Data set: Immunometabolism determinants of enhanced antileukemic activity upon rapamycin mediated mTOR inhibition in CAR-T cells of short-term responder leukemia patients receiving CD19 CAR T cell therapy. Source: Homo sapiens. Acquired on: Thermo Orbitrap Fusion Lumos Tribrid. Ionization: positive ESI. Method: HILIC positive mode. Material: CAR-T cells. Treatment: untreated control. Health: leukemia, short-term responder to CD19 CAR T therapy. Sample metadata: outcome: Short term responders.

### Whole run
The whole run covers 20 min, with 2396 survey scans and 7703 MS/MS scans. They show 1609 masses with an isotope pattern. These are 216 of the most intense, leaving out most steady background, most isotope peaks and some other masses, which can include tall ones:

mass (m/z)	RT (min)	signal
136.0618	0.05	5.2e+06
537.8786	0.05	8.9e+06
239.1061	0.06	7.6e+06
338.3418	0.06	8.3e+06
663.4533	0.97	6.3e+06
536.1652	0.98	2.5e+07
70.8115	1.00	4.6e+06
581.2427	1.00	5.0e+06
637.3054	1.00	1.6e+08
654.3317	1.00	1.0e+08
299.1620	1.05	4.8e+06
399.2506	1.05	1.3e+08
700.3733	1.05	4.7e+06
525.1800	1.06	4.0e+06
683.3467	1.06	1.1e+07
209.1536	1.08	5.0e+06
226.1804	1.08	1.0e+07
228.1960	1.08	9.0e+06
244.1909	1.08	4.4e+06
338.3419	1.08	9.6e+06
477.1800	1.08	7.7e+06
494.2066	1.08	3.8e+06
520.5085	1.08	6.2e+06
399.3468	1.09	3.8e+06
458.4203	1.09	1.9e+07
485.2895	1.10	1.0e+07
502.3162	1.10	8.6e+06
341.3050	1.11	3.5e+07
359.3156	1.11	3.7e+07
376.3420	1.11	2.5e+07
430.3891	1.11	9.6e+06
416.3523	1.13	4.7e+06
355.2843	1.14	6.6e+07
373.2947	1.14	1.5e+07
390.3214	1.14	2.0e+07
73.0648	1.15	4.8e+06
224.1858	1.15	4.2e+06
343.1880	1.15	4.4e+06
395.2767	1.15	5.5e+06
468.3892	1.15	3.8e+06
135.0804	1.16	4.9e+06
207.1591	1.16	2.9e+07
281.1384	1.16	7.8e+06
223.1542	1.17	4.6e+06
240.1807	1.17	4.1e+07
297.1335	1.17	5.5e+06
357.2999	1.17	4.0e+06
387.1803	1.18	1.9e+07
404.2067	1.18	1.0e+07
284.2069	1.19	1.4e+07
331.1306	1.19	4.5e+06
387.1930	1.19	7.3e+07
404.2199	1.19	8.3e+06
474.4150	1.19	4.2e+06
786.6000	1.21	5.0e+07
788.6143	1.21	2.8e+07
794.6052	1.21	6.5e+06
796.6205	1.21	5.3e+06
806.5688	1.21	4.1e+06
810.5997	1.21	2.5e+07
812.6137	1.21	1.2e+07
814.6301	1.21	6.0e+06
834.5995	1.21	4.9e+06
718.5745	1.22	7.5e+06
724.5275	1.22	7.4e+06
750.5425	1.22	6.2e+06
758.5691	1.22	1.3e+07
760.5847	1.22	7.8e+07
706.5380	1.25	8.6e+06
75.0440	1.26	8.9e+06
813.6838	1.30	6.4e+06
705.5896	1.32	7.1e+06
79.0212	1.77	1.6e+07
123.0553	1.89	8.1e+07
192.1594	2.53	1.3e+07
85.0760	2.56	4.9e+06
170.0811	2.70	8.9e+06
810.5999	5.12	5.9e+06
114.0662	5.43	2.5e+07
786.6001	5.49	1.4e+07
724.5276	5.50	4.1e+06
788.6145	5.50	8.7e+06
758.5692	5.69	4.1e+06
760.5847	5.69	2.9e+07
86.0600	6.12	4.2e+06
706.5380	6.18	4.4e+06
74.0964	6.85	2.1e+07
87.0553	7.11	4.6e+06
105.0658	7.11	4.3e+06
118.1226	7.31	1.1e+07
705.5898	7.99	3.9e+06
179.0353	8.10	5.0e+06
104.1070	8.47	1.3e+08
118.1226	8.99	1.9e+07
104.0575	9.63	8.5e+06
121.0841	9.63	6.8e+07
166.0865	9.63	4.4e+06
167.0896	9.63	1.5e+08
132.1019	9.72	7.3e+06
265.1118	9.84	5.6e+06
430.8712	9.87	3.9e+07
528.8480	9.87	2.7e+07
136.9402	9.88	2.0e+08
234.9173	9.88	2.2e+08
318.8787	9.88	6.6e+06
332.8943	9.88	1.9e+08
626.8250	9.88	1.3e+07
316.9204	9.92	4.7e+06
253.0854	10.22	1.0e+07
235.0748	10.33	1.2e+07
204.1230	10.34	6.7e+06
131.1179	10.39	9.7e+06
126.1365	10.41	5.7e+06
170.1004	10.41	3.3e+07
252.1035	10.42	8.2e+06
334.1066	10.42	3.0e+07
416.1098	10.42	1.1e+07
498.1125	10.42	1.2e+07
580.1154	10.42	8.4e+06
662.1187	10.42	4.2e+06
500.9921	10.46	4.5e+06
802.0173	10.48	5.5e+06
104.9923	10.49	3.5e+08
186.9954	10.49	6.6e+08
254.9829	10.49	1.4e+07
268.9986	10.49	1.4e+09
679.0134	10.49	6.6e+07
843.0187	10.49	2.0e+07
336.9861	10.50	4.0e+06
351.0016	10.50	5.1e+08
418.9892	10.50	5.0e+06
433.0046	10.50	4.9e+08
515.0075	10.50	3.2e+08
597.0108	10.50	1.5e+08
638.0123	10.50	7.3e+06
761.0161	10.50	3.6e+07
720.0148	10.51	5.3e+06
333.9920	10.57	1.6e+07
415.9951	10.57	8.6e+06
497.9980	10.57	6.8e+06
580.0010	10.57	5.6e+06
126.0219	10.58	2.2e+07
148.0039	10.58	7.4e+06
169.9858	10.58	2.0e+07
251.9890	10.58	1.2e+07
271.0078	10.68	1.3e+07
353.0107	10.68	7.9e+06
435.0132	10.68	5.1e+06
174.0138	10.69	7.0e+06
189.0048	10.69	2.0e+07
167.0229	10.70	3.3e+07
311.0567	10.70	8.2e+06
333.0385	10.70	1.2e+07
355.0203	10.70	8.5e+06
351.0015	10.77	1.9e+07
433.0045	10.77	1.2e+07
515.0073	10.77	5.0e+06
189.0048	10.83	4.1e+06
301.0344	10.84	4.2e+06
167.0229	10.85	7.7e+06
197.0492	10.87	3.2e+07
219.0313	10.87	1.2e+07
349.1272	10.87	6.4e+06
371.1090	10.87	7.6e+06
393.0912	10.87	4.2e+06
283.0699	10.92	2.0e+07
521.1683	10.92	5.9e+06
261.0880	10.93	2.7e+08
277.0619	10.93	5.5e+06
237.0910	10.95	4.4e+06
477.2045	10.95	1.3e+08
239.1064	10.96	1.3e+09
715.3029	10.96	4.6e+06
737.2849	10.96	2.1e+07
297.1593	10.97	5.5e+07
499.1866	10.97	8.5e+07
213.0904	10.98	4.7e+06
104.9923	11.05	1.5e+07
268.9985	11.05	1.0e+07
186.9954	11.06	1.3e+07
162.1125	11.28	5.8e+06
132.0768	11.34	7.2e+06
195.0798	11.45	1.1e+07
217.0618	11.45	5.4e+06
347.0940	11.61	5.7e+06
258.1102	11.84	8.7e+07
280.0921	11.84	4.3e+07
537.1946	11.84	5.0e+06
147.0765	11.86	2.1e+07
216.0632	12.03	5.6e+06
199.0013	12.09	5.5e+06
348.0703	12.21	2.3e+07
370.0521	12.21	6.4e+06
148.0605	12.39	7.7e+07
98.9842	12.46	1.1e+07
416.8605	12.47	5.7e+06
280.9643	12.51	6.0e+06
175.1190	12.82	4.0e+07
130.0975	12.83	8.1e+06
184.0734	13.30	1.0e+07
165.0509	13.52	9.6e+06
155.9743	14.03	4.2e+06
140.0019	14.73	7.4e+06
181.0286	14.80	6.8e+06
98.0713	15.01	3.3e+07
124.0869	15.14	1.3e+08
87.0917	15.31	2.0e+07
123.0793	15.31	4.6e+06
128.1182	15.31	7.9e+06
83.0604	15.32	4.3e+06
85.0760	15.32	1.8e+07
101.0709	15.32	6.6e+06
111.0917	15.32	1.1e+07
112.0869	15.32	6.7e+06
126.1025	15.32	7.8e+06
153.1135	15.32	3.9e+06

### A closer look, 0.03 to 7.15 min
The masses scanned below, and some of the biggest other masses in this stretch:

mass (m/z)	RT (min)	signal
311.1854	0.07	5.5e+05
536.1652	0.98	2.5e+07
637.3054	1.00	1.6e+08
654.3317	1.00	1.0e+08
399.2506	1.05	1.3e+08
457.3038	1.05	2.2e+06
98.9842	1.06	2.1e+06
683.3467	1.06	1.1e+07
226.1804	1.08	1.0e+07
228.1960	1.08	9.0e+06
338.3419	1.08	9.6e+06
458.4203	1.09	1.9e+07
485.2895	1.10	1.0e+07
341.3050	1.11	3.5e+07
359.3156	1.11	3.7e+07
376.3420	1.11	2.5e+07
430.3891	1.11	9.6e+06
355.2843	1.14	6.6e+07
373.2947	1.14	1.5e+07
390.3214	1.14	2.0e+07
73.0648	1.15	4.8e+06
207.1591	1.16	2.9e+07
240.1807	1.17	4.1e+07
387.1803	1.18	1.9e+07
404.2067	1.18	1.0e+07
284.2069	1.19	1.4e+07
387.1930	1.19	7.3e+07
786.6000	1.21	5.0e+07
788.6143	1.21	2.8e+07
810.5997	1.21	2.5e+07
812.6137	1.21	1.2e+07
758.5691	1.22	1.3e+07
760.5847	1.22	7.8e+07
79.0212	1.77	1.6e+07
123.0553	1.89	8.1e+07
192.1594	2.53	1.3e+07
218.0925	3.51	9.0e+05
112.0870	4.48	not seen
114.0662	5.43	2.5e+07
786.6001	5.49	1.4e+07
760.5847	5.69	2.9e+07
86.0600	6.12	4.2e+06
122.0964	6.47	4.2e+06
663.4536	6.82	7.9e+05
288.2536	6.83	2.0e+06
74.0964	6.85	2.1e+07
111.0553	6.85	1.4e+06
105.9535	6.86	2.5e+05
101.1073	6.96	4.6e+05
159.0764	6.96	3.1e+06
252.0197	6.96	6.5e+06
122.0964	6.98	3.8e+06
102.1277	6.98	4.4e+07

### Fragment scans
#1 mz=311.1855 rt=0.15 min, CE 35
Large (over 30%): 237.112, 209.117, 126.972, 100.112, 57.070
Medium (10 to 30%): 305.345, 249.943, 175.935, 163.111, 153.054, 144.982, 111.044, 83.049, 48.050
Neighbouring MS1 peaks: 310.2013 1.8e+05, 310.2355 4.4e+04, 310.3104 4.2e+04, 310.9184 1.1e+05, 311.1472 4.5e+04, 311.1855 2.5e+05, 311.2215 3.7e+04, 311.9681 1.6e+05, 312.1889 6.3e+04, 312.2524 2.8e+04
Ion formula probably C17H27O5+. This spectrum alone may not be enough to confirm it.
Peak assignments:
  m/z 237.112 C13H17O4+ loss of C4H10O
  m/z 209.117 C12H17O3+ loss of C5H10O2
  m/z 163.111 C11H15O+ loss of C6H12O4
  m/z 153.054 C8H9O3+ loss of C9H18O2
  m/z 111.044 C6H7O2+
  m/z 83.049 C5H7O+
  m/z 57.070 C4H9+

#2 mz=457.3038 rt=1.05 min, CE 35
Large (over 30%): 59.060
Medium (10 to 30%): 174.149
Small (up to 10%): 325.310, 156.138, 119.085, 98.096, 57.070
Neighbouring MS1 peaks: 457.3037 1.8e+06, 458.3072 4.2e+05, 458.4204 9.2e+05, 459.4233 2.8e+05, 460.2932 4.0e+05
Ranked ion formulas (unconfirmed): C20H46N2O7P+ 0.37. Fragments with one fitting formula: 174.149 C9H20NO2+, 59.060 C2H7N2+.

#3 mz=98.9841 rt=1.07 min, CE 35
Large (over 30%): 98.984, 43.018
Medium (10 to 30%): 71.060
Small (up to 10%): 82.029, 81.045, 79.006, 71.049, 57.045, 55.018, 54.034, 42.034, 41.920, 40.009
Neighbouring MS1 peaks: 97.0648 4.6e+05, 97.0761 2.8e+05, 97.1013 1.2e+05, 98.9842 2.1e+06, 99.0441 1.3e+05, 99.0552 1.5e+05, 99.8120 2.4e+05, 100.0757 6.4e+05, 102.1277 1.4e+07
No confident match or formula.

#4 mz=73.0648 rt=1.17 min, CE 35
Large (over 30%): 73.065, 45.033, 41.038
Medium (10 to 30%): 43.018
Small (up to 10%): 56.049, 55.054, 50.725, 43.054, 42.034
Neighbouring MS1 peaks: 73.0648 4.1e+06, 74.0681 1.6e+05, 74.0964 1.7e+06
The ion is C4H9O+. May be an in-source fragment.
Peak assignments:
  m/z 73.065 C4H9O+ (precursor)
  m/z 45.033 C2H5O+ loss of C2H4
  m/z 43.018 C2H3O+ loss of C2H6
  m/z 41.038 C3H5+ loss of CH4O

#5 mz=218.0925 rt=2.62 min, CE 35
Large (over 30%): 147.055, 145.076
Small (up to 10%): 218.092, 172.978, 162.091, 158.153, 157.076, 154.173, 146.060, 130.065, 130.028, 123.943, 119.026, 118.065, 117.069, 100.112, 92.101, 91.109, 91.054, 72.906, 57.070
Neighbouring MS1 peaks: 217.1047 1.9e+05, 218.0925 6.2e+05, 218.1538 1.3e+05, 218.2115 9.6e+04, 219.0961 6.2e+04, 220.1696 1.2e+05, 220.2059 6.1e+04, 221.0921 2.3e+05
Likely formula C11H11N3O2 ([M+H]+, ion C11H12N3O2+).
Peak assignments:
  m/z 218.092 C11H12N3O2+ (precursor)
  m/z 157.076 C10H9N2+ loss of CH3NO2
  m/z 147.055 C8H7N2O+ loss of C3H5NO
  m/z 146.060 C9H8NO+ loss of C2H4N2O
  m/z 145.076 C9H9N2+ loss of C2H3NO2
  m/z 130.065 C9H8N+ loss of C2H4N2O2
  m/z 118.065 C8H8N+ loss of C3H4N2O2

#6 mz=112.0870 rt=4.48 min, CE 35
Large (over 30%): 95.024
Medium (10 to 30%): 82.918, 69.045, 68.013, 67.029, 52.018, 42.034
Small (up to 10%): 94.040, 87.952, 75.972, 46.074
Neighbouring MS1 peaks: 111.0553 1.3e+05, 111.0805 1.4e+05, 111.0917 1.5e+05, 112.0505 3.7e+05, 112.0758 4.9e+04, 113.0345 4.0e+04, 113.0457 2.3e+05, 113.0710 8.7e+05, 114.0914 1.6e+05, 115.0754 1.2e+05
Likely formula C5H9N3 ([M+H]+, ion C5H10N3+).

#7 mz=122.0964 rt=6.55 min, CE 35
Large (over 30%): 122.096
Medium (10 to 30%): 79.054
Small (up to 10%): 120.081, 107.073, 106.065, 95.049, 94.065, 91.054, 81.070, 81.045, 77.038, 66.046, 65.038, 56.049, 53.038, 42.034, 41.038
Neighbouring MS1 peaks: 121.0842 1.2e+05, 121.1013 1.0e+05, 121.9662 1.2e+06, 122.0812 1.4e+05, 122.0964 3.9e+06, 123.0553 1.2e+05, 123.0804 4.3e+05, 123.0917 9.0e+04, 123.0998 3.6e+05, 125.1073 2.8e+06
Tentatively 2,4,6-Trimethylpyridine, Cc1cc(C)nc(C)c1 (C8H11N, [M+H]+).
Structure candidates for C8H11N [M+H]+, most likely first:
  2,4,6-Trimethylpyridine, Cc1cc(C)nc(C)c1, p=51%
  2,3,6-trimethylpyridine, Cc1ccc(C)c(C)n1, p=6%
  not listed, p=43%
Peak assignments:
  m/z 122.096 C8H12N+ (precursor)
  m/z 107.073 C7H9N+•
  m/z 106.065 C7H8N+ loss of CH4
  m/z 94.065 C6H8N+ loss of C2H4
  m/z 81.070 C6H9+ loss of C2H3N
  m/z 79.054 C6H7+ loss of C2H5N
  m/z 77.038 C6H5+ loss of C2H7N
  m/z 65.038 C5H5+ loss of C3H7N
  m/z 56.049 C3H6N+ loss of C5H6
  m/z 53.038 C4H5+ loss of C4H7N
  m/z 41.038 C3H5+ loss of C5H7N

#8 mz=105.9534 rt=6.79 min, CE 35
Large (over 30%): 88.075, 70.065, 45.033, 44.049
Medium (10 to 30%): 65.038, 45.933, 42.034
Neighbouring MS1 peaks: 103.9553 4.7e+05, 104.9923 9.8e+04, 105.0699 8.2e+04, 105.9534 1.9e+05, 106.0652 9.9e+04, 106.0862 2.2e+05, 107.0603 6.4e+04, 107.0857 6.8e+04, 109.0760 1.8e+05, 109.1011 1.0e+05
Not annotated. The spectrum may be mixed.

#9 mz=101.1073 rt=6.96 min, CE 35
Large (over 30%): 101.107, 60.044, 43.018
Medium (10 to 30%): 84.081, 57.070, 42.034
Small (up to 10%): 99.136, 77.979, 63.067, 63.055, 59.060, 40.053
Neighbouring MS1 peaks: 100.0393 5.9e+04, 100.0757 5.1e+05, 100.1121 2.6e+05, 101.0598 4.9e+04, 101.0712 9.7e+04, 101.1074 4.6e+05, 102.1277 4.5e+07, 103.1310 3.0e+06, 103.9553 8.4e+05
Ion formula probably C5H13N2+. This spectrum alone may not be enough to confirm it. Much of the strong signal is not assigned to this ion.

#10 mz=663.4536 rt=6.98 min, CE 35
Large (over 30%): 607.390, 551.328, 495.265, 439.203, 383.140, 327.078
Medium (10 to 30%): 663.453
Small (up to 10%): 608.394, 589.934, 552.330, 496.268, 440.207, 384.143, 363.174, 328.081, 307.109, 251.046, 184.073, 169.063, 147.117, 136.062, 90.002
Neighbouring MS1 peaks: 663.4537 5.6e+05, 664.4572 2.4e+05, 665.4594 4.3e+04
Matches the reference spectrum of Tris(2,4-di-tert-butylphenyl)phosphate. Formula C42H63O4P, ion [M+H]+, structure CC(C)(C)c1ccc(OP(=O)(Oc2ccc(C(C)(C)C)cc2C(C)(C)C)Oc2ccc(C(C)(C)C)cc2C(C)(C)C)c(C(C)(C)C)c1.
Peak assignments:
  m/z 663.453 C42H64O4P+ (precursor)
  m/z 607.390 C38H56O4P+ loss of C4H8
  m/z 551.328 C34H48O4P+ loss of C8H16
  m/z 495.265 C30H40O4P+ loss of C12H24
  m/z 439.203 C26H32O4P+
  m/z 383.140 C22H24O4P+
  m/z 327.078 C18H16O4P+

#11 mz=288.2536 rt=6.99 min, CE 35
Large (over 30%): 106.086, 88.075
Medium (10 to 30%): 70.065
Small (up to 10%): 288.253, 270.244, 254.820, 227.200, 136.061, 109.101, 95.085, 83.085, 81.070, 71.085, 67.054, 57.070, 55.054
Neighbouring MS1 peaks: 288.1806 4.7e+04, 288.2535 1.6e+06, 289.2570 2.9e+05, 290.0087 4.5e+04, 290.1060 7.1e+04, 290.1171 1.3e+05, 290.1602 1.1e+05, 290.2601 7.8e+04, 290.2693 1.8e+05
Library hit: Lauryl diethanolamide; C16H33NO3; [M+H]+; N(CCO)(CCO)C(=O)CCCCCCCCCCC. Chain isomers are possible.
Peak assignments:
  m/z 288.253 C16H34NO3+ (precursor)
  m/z 227.200 C14H27O2+ loss of C2H7NO
  m/z 109.101 C8H13+
  m/z 106.086 C4H12NO2+ loss of C12H22O
  m/z 95.085 C7H11+
  m/z 88.075 C4H10NO+
  m/z 83.085 C6H11+
  m/z 81.070 C6H9+
  m/z 71.085 C5H11+
  m/z 70.065 C4H8N+
  m/z 67.054 C5H7+
  m/z 57.070 C4H9+

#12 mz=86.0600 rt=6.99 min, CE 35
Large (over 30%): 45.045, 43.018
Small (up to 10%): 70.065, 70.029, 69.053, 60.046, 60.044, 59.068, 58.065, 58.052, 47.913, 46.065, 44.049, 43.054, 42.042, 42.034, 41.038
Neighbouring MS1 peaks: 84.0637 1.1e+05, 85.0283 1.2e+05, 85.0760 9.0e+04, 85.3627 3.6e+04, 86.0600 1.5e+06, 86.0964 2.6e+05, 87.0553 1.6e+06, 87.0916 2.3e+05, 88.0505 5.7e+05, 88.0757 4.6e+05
The ion is C4H8NO+.
Peak assignments:
  m/z 60.044 C2H6NO+ loss of C2H2
  m/z 44.049 C2H6N+ loss of C2H2O
  m/z 43.054 C3H7+ loss of HNCO
  m/z 43.018 C2H3O+ loss of C2H5N
  m/z 42.034 C2H4N+ loss of C2H4O
  m/z 41.038 C3H5+ loss of CH3NO

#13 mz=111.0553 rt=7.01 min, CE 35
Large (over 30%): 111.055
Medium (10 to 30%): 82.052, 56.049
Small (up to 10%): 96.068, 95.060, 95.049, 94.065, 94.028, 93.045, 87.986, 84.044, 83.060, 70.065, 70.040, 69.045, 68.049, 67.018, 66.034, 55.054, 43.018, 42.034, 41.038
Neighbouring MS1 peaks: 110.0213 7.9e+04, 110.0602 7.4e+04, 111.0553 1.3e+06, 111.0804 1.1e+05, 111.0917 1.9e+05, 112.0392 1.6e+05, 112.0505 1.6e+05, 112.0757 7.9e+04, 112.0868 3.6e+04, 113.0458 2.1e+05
The ion is C5H7N2O+. May be an in-source fragment.
Peak assignments:
  m/z 111.055 C5H7N2O+ (precursor)
  m/z 94.028 C5H4NO+ loss of NH3
  m/z 93.045 C5H5N2+ loss of H2O
  m/z 84.044 C4H6NO+ loss of HCN
  m/z 83.060 C4H7N2+ loss of CO
  m/z 69.045 C3H5N2+ loss of C2H2O
  m/z 68.049 C4H6N+ loss of HNCO
  m/z 67.018 C4H3O+ loss of CH4N2
  m/z 66.034 C4H4N+ loss of CH3NO
  m/z 56.049 C3H6N+ loss of C2HNO
  m/z 55.054 C4H7+ loss of CN2O
  m/z 43.018 C2H3O+ loss of C3H4N2
  m/z 42.034 C2H4N+ loss of C3H3NO
  m/z 41.038 C3H5+ loss of C2H2N2O

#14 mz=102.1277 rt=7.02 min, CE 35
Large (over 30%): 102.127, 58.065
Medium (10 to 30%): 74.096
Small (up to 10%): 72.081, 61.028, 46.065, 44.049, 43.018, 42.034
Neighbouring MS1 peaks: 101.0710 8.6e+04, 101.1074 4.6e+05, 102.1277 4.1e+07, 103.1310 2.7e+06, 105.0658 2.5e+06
The ion is C6H16N+. Likely class: Organonitrogen compounds.
Peak assignments:
  m/z 102.127 C6H16N+ (precursor)
  m/z 74.096 C4H12N+ loss of C2H4
  m/z 72.081 C4H10N+ loss of C2H6
  m/z 58.065 C3H8N+ loss of C3H8
  m/z 46.065 C2H8N+ loss of C4H8
  m/z 44.049 C2H6N+ loss of C4H10

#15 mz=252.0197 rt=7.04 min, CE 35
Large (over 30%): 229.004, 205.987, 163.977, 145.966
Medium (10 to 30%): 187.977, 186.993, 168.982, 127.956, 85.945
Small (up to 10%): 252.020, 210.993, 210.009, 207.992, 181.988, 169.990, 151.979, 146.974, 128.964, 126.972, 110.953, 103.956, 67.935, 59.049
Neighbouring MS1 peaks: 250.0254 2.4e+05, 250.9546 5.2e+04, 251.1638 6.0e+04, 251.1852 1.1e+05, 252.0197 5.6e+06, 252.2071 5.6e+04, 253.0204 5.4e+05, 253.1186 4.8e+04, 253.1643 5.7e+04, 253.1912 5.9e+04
Reads as inorganic or metal-containing ion.

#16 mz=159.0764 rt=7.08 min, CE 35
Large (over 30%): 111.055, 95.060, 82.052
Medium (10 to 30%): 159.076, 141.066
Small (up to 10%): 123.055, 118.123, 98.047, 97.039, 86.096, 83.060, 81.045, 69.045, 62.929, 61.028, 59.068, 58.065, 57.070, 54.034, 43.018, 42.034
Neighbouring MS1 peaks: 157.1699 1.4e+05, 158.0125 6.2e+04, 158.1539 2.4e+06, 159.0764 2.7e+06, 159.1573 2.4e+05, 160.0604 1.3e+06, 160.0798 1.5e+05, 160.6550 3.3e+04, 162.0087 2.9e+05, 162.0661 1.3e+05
Tentatively 1-(1H-imidazol-4-yl)propane-1,2,3-triol, OCC(O)C(O)c1c[nH]cn1 (C6H10N2O3, [M+H]+).
Structure candidates for C6H10N2O3 [M+H]+, most likely first:
  1-(1H-imidazol-4-yl)propane-1,2,3-triol, OCC(O)C(O)c1c[nH]cn1, p=67%
  1-(1H-imidazol-2-yl)propane-1,2,3-triol, OCC(O)C(O)c1ncc[nH]1, p=3%
  not listed, p=30%
Peak assignments:
  m/z 159.076 C6H11N2O3+ (precursor)
  m/z 141.066 C6H9N2O2+ loss of H2O
  m/z 123.055 C6H7N2O+ loss of 2 H2O
  m/z 111.055 C5H7N2O+ loss of CH4O2
  m/z 95.060 C5H7N2+ loss of CH2O2 + H2O
  m/z 83.060 C4H7N2+ loss of C2H4O3
  m/z 81.045 C4H5N2+ loss of C2H6O3
  m/z 58.065 C3H8N+ loss of C3H3NO3

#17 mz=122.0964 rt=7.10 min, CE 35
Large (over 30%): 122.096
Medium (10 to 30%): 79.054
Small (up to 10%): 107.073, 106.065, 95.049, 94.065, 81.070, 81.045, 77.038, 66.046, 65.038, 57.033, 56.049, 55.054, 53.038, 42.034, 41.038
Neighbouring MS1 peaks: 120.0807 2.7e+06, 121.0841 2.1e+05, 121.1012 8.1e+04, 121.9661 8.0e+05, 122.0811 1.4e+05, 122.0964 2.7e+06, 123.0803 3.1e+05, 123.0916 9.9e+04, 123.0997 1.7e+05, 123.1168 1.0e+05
Tentatively 2,4,6-Trimethylpyridine, Cc1cc(C)nc(C)c1 (C8H11N, [M+H]+).
Structure candidates for C8H11N [M+H]+, most likely first:
  2,4,6-Trimethylpyridine, Cc1cc(C)nc(C)c1, p=51%
  2,3,6-trimethylpyridine, Cc1ccc(C)c(C)n1, p=6%
  not listed, p=43%
Peak assignments:
  m/z 122.096 C8H12N+ (precursor)
  m/z 107.073 C7H9N+•
  m/z 106.065 C7H8N+ loss of CH4
  m/z 94.065 C6H8N+ loss of C2H4
  m/z 81.070 C6H9+ loss of C2H3N
  m/z 79.054 C6H7+ loss of C2H5N
  m/z 77.038 C6H5+ loss of C2H7N
  m/z 65.038 C5H5+ loss of C3H7N
  m/z 56.049 C3H6N+ loss of C5H6
  m/z 53.038 C4H5+ loss of C4H7N
  m/z 42.034 C2H4N+ loss of C6H8
  m/z 41.038 C3H5+ loss of C5H7N

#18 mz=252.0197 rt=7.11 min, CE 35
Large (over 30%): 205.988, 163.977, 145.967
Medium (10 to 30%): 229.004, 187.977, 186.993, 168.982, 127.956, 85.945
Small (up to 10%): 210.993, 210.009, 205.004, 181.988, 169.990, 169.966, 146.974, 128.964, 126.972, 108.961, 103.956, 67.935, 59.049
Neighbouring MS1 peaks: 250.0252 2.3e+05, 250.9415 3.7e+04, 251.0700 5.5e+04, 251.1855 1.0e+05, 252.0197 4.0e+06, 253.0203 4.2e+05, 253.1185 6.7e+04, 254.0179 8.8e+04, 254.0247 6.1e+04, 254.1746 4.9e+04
Reads as inorganic or metal-containing ion.

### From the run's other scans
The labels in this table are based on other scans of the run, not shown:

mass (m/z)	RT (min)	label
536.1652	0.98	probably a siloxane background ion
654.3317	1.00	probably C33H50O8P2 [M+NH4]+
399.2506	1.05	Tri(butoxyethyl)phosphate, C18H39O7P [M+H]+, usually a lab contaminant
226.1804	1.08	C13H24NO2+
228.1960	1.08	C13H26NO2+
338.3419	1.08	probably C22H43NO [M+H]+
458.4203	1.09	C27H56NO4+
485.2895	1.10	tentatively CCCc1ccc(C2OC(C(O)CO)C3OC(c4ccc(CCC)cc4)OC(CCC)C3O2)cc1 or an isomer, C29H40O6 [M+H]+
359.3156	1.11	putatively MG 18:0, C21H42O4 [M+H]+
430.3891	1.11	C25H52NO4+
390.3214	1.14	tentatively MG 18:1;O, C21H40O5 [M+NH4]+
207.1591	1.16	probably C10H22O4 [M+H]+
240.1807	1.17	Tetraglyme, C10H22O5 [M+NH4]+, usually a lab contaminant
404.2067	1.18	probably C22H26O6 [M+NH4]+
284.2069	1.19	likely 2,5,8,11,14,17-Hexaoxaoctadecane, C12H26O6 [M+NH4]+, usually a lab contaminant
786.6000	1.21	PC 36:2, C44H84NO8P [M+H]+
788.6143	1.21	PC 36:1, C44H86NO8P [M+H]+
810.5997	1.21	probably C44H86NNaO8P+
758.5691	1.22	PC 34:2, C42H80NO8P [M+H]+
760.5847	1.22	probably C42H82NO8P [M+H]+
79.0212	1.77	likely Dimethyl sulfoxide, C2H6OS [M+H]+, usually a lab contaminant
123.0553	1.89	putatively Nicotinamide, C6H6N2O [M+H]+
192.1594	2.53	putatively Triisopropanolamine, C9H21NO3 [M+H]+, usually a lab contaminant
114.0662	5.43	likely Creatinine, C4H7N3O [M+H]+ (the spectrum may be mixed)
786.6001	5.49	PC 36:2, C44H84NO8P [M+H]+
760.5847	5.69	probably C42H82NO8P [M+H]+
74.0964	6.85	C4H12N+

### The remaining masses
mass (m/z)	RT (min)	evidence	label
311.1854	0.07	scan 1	tentatively C17H27O5+
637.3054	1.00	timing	probably [M+H]+ of the molecule that gives 654.3317 (C33H50O8P2)
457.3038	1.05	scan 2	not assigned
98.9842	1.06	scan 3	not assigned
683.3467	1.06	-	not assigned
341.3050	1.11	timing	probably [M+H-H2O]+ of the molecule that gives 359.3156 (putatively MG 18:0)
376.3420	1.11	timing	probably [M+NH4]+ of the molecule that gives 359.3156 (putatively MG 18:0)
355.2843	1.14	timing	probably [M+H-H2O]+ of the molecule that gives 390.3214 (tentatively MG 18:1;O)
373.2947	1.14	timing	probably [M+H]+ of the molecule that gives 390.3214 (tentatively MG 18:1;O)
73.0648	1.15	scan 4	probably C4H9O+
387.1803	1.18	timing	probably [M+H]+ of the molecule that gives 404.2067 (C22H26O6)
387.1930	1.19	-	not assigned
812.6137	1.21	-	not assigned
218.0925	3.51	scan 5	probably C11H11N3O2 [M+H]+
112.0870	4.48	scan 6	probably C5H9N3 [M+H]+ (not in the survey scan, so doubtful)
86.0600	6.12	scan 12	C4H8NO+
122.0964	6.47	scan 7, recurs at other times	tentatively 2,4,6-Trimethylpyridine, C8H11N [M+H]+, usually a lab contaminant (perhaps background, or a peak's tail)
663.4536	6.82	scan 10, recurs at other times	putatively Tris(2,4-di-tert-butylphenyl)phosphate, C42H63O4P [M+H]+, usually a lab contaminant (perhaps background, or a peak's tail)
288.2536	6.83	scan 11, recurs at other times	putatively Lauryl diethanolamide or an isomer, C16H33NO3 [M+H]+, usually a lab contaminant (perhaps background, or a peak's tail)
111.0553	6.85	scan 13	C5H7N2O+
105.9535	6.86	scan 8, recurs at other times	not assigned (perhaps background, or a peak's tail)
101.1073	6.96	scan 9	tentatively C5H13N2+ (the spectrum may be mixed)
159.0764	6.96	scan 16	tentatively 1-(1H-imidazol-4-yl)propane-1,2,3-triol, C6H10N2O3 [M+H]+
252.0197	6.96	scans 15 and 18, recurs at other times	probably an inorganic or metal-containing ion (perhaps background, or a peak's tail)
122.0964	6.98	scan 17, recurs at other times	tentatively 2,4,6-Trimethylpyridine, C8H11N [M+H]+, usually a lab contaminant (perhaps background, or a peak's tail)
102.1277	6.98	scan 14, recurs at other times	C6H16N+ (perhaps background, or a peak's tail)

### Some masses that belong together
- At 1.00 min, 2 masses probably come from one molecule, C33H50O8P2: 654.3317 [M+NH4]+ and 637.3054 [M+H]+.
- At 1.11 min, 3 masses probably come from one molecule, putatively MG 18:0 (C21H42O4): 359.3156 [M+H]+, 376.3420 [M+NH4]+ and 341.3050 [M+H-H2O]+.
- At 1.14 min, 3 masses probably come from one molecule, tentatively MG 18:1;O (C21H40O5): 390.3214 [M+NH4]+, 373.2947 [M+H]+ and 355.2843 [M+H-H2O]+.
- At 1.18 min, 2 masses probably come from one molecule, C22H26O6: 404.2067 [M+NH4]+ and 387.1803 [M+H]+.